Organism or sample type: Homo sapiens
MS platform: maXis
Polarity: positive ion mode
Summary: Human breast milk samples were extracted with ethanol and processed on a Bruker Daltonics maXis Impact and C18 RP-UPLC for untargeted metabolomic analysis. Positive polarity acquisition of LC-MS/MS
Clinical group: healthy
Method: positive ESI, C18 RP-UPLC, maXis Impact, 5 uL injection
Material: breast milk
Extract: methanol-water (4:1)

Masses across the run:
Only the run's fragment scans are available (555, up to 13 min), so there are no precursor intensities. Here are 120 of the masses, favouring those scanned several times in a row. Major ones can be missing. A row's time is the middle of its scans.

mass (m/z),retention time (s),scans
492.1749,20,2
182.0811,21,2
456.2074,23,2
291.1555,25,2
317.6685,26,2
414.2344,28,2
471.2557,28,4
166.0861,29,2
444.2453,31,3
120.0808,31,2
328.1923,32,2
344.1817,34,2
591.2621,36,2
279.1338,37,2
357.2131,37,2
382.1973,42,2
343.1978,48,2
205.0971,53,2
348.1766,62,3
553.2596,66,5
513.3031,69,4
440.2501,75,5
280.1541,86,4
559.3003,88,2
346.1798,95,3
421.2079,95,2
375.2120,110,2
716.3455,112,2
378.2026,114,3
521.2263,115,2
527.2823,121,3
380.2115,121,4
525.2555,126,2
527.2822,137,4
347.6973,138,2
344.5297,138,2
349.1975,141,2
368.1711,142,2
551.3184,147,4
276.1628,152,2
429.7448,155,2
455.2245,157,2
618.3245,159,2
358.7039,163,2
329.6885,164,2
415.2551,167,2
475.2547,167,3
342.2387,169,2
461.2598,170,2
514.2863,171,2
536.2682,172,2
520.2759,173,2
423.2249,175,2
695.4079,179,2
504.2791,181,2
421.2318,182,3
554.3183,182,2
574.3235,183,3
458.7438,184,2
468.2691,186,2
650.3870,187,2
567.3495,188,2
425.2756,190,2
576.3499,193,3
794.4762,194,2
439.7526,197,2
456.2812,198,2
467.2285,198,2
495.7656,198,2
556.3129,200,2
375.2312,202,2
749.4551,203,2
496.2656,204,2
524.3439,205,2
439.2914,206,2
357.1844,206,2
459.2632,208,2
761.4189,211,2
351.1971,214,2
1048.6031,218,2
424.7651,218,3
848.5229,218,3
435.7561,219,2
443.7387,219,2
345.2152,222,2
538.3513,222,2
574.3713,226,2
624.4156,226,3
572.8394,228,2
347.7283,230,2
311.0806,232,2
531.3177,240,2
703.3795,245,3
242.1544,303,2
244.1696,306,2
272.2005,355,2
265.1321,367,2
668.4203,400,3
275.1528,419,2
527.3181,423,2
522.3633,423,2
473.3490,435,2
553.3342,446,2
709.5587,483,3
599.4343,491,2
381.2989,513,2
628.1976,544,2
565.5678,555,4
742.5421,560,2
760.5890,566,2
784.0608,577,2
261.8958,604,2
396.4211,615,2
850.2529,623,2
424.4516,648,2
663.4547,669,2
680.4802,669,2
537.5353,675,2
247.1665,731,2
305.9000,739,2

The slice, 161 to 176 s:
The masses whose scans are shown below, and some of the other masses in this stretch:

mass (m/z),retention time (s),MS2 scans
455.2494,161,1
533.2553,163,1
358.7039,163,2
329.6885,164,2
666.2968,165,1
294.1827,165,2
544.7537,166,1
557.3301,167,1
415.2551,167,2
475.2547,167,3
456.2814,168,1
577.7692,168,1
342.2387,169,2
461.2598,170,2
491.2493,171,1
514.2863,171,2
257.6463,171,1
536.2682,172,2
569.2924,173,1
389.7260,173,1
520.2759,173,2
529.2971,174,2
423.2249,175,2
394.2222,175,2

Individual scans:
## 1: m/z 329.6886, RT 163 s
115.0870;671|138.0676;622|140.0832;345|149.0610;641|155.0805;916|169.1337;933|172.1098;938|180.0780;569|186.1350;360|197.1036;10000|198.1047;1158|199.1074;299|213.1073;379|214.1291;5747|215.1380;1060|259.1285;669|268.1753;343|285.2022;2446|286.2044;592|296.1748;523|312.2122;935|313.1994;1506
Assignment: Low-mass fragments fit 115.0870 C5H11N2O+.

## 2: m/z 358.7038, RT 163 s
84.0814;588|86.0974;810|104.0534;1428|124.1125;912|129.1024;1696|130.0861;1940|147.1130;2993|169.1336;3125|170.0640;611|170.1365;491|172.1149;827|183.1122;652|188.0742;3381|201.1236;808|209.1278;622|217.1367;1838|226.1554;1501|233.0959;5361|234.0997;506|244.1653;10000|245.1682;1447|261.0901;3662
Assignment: Low-mass fragments fit 147.1130 C6H15N2O2+, 129.1024 C6H13N2O+, 124.1125 C8H14N+, 84.0814 C5H10N+.

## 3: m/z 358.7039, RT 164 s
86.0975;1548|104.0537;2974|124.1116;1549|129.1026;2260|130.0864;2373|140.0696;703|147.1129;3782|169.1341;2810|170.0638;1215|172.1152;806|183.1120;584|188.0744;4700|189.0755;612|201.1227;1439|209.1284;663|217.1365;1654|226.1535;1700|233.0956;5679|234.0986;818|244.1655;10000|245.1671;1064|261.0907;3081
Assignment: Low-mass fragments fit 147.1129 C6H15N2O2+, 130.0864 C6H12NO2+, 129.1026 C6H13N2O+, 124.1116 C8H14N+.

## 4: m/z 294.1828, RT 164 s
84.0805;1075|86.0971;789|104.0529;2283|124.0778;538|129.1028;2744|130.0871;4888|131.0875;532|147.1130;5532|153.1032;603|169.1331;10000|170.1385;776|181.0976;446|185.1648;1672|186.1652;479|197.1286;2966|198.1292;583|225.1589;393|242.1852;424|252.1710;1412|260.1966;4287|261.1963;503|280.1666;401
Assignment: Low-mass fragments fit 147.1130 C6H15N2O2+, 130.0871 C6H12NO2+, 129.1028 C6H13N2O+, 86.0971 C5H12N+, 84.0805 C5H10N+.

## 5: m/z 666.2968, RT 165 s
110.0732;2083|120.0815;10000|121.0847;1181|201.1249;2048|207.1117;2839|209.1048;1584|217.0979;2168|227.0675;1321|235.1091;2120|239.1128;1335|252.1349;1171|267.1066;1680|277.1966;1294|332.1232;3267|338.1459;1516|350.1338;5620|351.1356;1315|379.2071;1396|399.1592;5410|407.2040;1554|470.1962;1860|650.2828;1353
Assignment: Low-mass fragments fit 120.0815 C8H10N+.

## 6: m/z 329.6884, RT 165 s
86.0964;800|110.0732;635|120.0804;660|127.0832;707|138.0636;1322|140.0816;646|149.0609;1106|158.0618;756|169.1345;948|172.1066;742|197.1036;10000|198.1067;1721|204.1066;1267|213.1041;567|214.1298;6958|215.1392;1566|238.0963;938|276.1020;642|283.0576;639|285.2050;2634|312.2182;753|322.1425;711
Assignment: Low-mass fragments fit 120.0804 C8H10N+, 86.0964 C5H12N+.

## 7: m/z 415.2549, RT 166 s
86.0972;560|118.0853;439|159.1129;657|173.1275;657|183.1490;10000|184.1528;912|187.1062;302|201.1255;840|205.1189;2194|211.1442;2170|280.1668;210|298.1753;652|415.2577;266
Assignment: Likely formula C19H34N4O6 ([M+H]+, ion C19H35N4O6+). Class: Polypeptides.
Possible structures for C19H34N4O6 [M+H]+ (probability):
13% CCC(C)C(NC(=O)C1CCCN1)C(=O)NC(CO)C(=O)NC(C(=O)O)C(C)C (in silico)
8% CC(C)CC(NC(=O)C1CCCN1)C(=O)NC(CO)C(=O)NC(C(=O)O)C(C)C (in silico)
79% none of these
Assigned peaks:
86.0972 C5H12N+
159.1129 C7H15N2O2+
183.1490 C10H19N2O+
205.1189 C8H17N2O4+
211.1442 C11H19N2O2+
298.1753 C14H24N3O4+
415.2577 precursor

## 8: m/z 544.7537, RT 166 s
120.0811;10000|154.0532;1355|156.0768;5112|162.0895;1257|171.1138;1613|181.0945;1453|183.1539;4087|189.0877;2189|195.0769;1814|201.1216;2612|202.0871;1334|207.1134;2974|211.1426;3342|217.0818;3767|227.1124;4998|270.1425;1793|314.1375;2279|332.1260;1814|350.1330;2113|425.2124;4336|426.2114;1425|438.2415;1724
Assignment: Low-mass fragments fit 156.0768 C6H10N3O2+, 120.0811 C8H10N+.

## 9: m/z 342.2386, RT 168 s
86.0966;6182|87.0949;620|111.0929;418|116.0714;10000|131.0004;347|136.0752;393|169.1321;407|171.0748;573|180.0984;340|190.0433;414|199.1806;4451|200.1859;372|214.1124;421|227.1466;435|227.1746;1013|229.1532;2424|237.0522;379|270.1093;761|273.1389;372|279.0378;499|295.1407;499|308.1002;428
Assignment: Likely formula C17H31N3O4 ([M+H]+, ion C17H32N3O4+). This scan alone may not settle the call.
Possible structures for C17H31N3O4 [M+H]+ (probability):
19% Ile-Leu-Pro, CCC(C)C(N)C(=O)NC(CC(C)C)C(=O)N1CCCC1C(=O)O
17% Ile-Ile-Pro, CCC(C)C(N)C(=O)NC(C(=O)N1CCCC1C(=O)O)C(C)CC
13% Leu-Ile-Pro, CCC(C)C(NC(=O)C(N)CC(C)C)C(=O)N1CCCC1C(=O)O
9% Leu-Leu-Pro, CC(C)CC(N)C(=O)NC(CC(C)C)C(=O)N1CCCC1C(=O)O
42% none of these
Assigned peaks:
86.0966 C5H12N+
116.0714 C5H10NO2+
199.1806 C11H23N2O+
227.1746 C12H23N2O2+

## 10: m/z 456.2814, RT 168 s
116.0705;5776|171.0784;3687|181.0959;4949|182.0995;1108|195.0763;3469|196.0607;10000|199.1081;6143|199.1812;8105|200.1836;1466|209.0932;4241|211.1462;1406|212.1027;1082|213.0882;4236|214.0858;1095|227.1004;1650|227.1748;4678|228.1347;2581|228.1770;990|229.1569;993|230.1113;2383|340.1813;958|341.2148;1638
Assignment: Tentative composition C21H38N5O6+.
Assigned peaks:
116.0705 C5H10NO2+
171.0784 C10H9N3+•
181.0959 C7H11N5O+•
195.0763 C9H11N2O3+
196.0607 C9H10NO4+
199.1081 C9H15N2O3+
199.1812 C11H23N2O+
209.0932 C10H13N2O3+
212.1027 C9H14N3O3+
213.0882 C9H13N2O4+
214.0858 C13H12NO2+
227.1004 C8H13N5O3+•
227.1748 C12H23N2O2+
228.1347 C10H18N3O3+

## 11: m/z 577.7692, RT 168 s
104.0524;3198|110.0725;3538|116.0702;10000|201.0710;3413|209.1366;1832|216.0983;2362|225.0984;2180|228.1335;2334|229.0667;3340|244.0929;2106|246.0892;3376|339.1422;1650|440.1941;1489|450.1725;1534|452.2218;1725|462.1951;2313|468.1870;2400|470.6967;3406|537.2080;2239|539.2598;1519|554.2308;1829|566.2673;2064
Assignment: Low-mass fragments fit 116.0702 C5H10NO2+.

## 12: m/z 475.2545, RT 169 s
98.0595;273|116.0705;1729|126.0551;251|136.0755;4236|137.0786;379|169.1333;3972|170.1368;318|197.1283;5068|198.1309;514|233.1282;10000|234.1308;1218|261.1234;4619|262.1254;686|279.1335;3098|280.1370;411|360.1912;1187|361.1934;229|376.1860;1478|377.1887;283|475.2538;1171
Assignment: Likely formula C24H34N4O6 ([M+H]+, ion C24H35N4O6+).
Possible structures for C24H34N4O6 [M+H]+ (probability):
23% CC(C)C(N)C(=O)N1CCCC1C(=O)NC(Cc1ccc(O)cc1)C(=O)N1CCCC1C(=O)O (in silico)
77% none of these
Assigned peaks:
116.0705 C5H10NO2+
136.0755 C8H10NO+
169.1333 C9H17N2O+
197.1283 C10H17N2O2+
233.1282 C13H17N2O2+
261.1234 C14H17N2O3+
279.1335 C14H19N2O4+
360.1912 C19H26N3O4+
376.1860 C19H26N3O5+ loss of C5H9NO
475.2538 precursor

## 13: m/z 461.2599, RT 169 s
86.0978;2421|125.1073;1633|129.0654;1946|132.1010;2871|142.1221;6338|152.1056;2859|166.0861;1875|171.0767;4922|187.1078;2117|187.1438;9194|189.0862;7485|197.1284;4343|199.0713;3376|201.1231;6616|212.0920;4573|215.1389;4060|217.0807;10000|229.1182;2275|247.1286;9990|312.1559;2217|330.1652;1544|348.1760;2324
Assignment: Likely formula C20H36N4O8 ([M+H]+, ion C20H37N4O8+).
Assigned peaks:
125.1073 C7H13N2+
129.0654 C5H9N2O2+
142.1221 C8H16NO+
152.1056 C7H12N4+•
166.0861 C9H12NO2+
171.0767 C7H11N2O3+
187.1078 C8H15N2O3+
187.1438 C9H19N2O2+
189.0862 C7H13N2O4+
197.1284 C10H17N2O2+
199.0713 C8H11N2O4+
201.1231 C9H17N2O3+
212.0920 C10H14NO4+
215.1389 C10H19N2O3+
229.1182 C10H17N2O4+
247.1286 C10H19N2O5+
312.1559 C14H22N3O5+
330.1652 C14H24N3O6+
348.1760 C14H26N3O7+

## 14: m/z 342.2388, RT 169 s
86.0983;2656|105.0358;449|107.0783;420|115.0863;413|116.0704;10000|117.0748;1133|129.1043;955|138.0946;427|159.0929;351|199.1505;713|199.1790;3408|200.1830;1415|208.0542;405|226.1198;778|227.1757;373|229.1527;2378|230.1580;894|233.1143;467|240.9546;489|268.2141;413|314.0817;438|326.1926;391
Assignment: Likely formula C17H31N3O4 ([M+H]+, ion C17H32N3O4+).

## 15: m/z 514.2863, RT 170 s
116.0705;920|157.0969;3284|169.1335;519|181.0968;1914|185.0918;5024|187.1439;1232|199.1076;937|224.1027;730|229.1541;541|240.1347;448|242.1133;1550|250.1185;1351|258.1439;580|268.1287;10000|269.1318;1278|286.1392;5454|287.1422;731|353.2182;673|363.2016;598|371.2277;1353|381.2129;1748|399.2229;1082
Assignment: Likely formula C23H39N5O8 ([M+H]+, ion C23H40N5O8+).
Possible structures for C23H39N5O8 [M+H]+ (probability):
7% CCC(C)C(NC(=O)C(NC(=O)C1CCCN1C(=O)C(N)CO)C(C)O)C(=O)N1CCCC1C(=O)O (in silico)
4% CC(C)CC(NC(=O)C(NC(=O)C1CCCN1C(=O)C(N)CO)C(C)O)C(=O)N1CCCC1C(=O)O (in silico)
89% none of these
Assigned peaks:
116.0705 C5H10NO2+
157.0969 C7H13N2O2+
169.1335 C9H17N2O+
181.0968 C9H13N2O2+
185.0918 C8H13N2O3+
187.1439 C9H19N2O2+
199.1076 C9H15N2O3+
224.1027 C10H14N3O3+
229.1541 C11H21N2O3+
240.1347 C11H18N3O3+
242.1133 C10H16N3O4+
250.1185 C12H16N3O3+
258.1439 C11H20N3O4+
268.1287 C12H18N3O4+
286.1392 C12H20N3O5+
371.2277 C17H31N4O5+
381.2129 C18H29N4O5+
399.2229 C18H31N4O6+

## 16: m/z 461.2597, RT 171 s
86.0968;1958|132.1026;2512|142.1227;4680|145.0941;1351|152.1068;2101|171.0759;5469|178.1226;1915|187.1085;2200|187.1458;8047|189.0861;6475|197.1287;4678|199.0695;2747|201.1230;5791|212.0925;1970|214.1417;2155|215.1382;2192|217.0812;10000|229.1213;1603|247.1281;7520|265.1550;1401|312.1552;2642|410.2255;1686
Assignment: Likely formula C20H36N4O8 ([M+H]+, ion C20H37N4O8+).
Assigned peaks:
86.0968 C5H12N+
132.1026 C6H14NO2+
142.1227 C8H16NO+
152.1068 C9H14NO+
171.0759 C7H11N2O3+
178.1226 C11H16NO+
187.1085 C8H15N2O3+
189.0861 C7H13N2O4+
197.1287 C10H17N2O2+
201.1230 C9H17N2O3+
212.0925 C10H14NO4+
215.1382 C10H19N2O3+
217.0812 C8H13N2O5+
247.1281 C10H19N2O5+
265.1550 C14H21N2O3+
312.1552 C14H22N3O5+

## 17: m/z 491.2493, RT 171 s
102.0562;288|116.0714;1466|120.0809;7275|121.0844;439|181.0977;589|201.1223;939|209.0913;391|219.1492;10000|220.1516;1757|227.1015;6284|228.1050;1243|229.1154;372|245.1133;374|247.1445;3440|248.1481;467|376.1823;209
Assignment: Tentative composition C24H35N4O7+.
Possible structures for C24H34N4O7 [M+H]+ (probability):
8% CC(C)C(NC(=O)C(N)Cc1ccccc1)C(=O)NC(CCC(=O)O)C(=O)N1CCCC1C(=O)O (in silico)
3% CC(C)C(N)C(=O)NC(Cc1ccccc1)C(=O)NC(CCC(=O)O)C(=O)N1CCCC1C(=O)O (in silico)
89% none of these
Assigned peaks:
116.0714 C5H10NO2+
120.0809 C8H10N+
181.0977 C9H13N2O2+
219.1492 C13H19N2O+
227.1015 C10H15N2O4+
247.1445 C14H19N2O2+

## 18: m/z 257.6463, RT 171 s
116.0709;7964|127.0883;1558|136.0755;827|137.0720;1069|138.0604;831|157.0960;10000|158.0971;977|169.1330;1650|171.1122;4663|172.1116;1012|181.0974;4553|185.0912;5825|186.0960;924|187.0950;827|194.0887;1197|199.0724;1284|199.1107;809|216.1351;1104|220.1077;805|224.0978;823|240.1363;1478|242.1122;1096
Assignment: No annotation.

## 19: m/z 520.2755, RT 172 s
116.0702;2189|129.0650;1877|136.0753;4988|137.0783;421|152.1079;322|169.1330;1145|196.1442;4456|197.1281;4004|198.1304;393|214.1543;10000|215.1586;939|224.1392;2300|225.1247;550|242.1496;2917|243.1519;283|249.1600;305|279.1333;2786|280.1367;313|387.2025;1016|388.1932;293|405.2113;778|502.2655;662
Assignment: Likely formula C25H37N5O7 ([M+H]+, ion C25H38N5O7+).
Possible structures for C25H37N5O7 [M+H]+ (probability):
5% CC(C)CC(NC(=O)C(N)CCC(N)=O)C(=O)NC(Cc1ccc(O)cc1)C(=O)N1CCCC1C(=O)O (in silico)
5% CCC(C)C(NC(=O)C(N)CCC(N)=O)C(=O)NC(Cc1ccc(O)cc1)C(=O)N1CCCC1C(=O)O (in silico)
90% none of these
Assigned peaks:
116.0702 C5H10NO2+
129.0650 C5H9N2O2+
136.0753 C8H10NO+
169.1330 C9H17N2O+
196.1442 C10H18N3O+
197.1281 C10H17N2O2+
214.1543 C10H20N3O2+
224.1392 C11H18N3O2+
225.1247 C11H17N2O3+
242.1496 C11H20N3O3+
279.1333 C14H19N2O4+
387.2025 C20H27N4O4+
405.2113 C20H29N4O5+
502.2655 C25H36N5O6+ loss of H2O

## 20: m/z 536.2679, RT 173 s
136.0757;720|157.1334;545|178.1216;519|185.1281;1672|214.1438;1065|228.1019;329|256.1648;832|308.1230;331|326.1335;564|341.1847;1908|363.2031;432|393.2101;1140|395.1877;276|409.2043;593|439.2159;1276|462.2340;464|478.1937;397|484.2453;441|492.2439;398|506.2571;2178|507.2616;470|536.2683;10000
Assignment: Comes out with scan 15, and the two masses fit one molecule, C23H39N5O8, as [M+H]+ there and [M+Na]+ here. The ion is then C23H39N5NaO8+.
Assigned peaks:
136.0757 C8H10NO+
157.1334 C8H17N2O+
178.1216 C9H14N4+•
185.1281 C9H17N2O2+
214.1438 C11H20NO3+
228.1019 C14H14NO2+
256.1648 C12H22N3O3+
393.2101 C17H30N4NaO5+
409.2043 C17H30N4NaO6+
439.2159 C18H32N4NaO7+ loss of C5H7NO
506.2571 C22H37N5NaO7+ loss of CH2O
536.2683 precursor

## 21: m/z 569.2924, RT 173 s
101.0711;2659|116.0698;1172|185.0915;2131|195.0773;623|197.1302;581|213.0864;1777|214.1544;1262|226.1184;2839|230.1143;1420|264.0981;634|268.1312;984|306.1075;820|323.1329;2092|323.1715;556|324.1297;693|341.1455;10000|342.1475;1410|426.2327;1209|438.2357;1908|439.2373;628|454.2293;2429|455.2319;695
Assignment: Likely formula C25H40N6O9 ([M+H]+, ion C25H41N6O9+).
Possible structures for C25H40N6O9 [M+H]+ (probability):
11% CCC(C)C(NC(=O)C(CCC(N)=O)NC(=O)C1CCCN1C(=O)C(N)CC(=O)O)C(=O)N1CCCC1C(=O)O (in silico)
7% CC(C)CC(NC(=O)C(CCC(N)=O)NC(=O)C1CCCN1C(=O)C(N)CC(=O)O)C(=O)N1CCCC1C(=O)O (in silico)
82% none of these
Assigned peaks:
101.0711 C4H9N2O+
116.0698 C5H10NO2+
185.0915 C8H13N2O3+
195.0773 C9H11N2O3+
213.0864 C9H13N2O4+
214.1544 C10H20N3O2+
226.1184 C10H16N3O3+
230.1143 C9H16N3O4+
264.0981 C12H14N3O4+
306.1075 C14H16N3O5+
323.1329 C13H23O9+
341.1455 C14H21N4O6+
438.2357 C20H32N5O6+
454.2293 C20H32N5O7+

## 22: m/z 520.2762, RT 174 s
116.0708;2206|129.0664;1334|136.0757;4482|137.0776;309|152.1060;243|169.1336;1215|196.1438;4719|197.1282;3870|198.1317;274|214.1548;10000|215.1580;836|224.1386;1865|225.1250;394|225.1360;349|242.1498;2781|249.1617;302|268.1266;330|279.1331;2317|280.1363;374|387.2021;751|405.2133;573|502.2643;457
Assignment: Likely formula C25H37N5O7 ([M+H]+, ion C25H38N5O7+).
Possible structures for C25H37N5O7 [M+H]+ (probability):
5% CC(C)CC(NC(=O)C(N)CCC(N)=O)C(=O)NC(Cc1ccc(O)cc1)C(=O)N1CCCC1C(=O)O (in silico)
5% CCC(C)C(NC(=O)C(N)CCC(N)=O)C(=O)NC(Cc1ccc(O)cc1)C(=O)N1CCCC1C(=O)O (in silico)
90% none of these
Assigned peaks:
116.0708 C5H10NO2+
129.0664 C5H9N2O2+
136.0757 C8H10NO+
169.1336 C9H17N2O+
196.1438 C10H18N3O+
197.1282 C10H17N2O2+
214.1548 C10H20N3O2+
224.1386 C11H18N3O2+
242.1498 C11H20N3O3+
279.1331 C14H19N2O4+
387.2021 C20H27N4O4+
405.2133 C20H29N4O5+
502.2643 C25H36N5O6+ loss of H2O

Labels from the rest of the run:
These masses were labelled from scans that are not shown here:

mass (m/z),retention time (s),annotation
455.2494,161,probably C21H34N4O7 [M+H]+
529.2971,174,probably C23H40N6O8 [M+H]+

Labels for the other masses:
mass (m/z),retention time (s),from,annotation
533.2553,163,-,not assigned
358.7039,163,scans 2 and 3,not assigned
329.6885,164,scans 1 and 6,not assigned
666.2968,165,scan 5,not assigned
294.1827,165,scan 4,not assigned
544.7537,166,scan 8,not assigned
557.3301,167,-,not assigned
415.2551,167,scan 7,probably C19H34N4O6 [M+H]+
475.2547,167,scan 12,probably C24H34N4O6 [M+H]+
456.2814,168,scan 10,tentatively C21H38N5O6+
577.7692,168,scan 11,not assigned
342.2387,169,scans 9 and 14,probably C17H31N3O4 [M+H]+
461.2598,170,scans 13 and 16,probably C20H36N4O8 [M+H]+
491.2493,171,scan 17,tentatively C24H35N4O7+
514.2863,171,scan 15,probably C23H39N5O8 [M+H]+
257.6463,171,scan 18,not assigned
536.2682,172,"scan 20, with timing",probably [M+Na]+ of the molecule that gives 514.2863 (C23H39N5O8)
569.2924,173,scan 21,probably C25H40N6O9 [M+H]+
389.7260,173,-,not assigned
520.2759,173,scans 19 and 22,probably C25H37N5O7 [M+H]+
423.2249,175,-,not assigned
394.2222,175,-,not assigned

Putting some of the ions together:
- At 171 s, 2 masses probably come from one molecule, C23H39N5O8: 514.2863 [M+H]+ and 536.2682 [M+Na]+.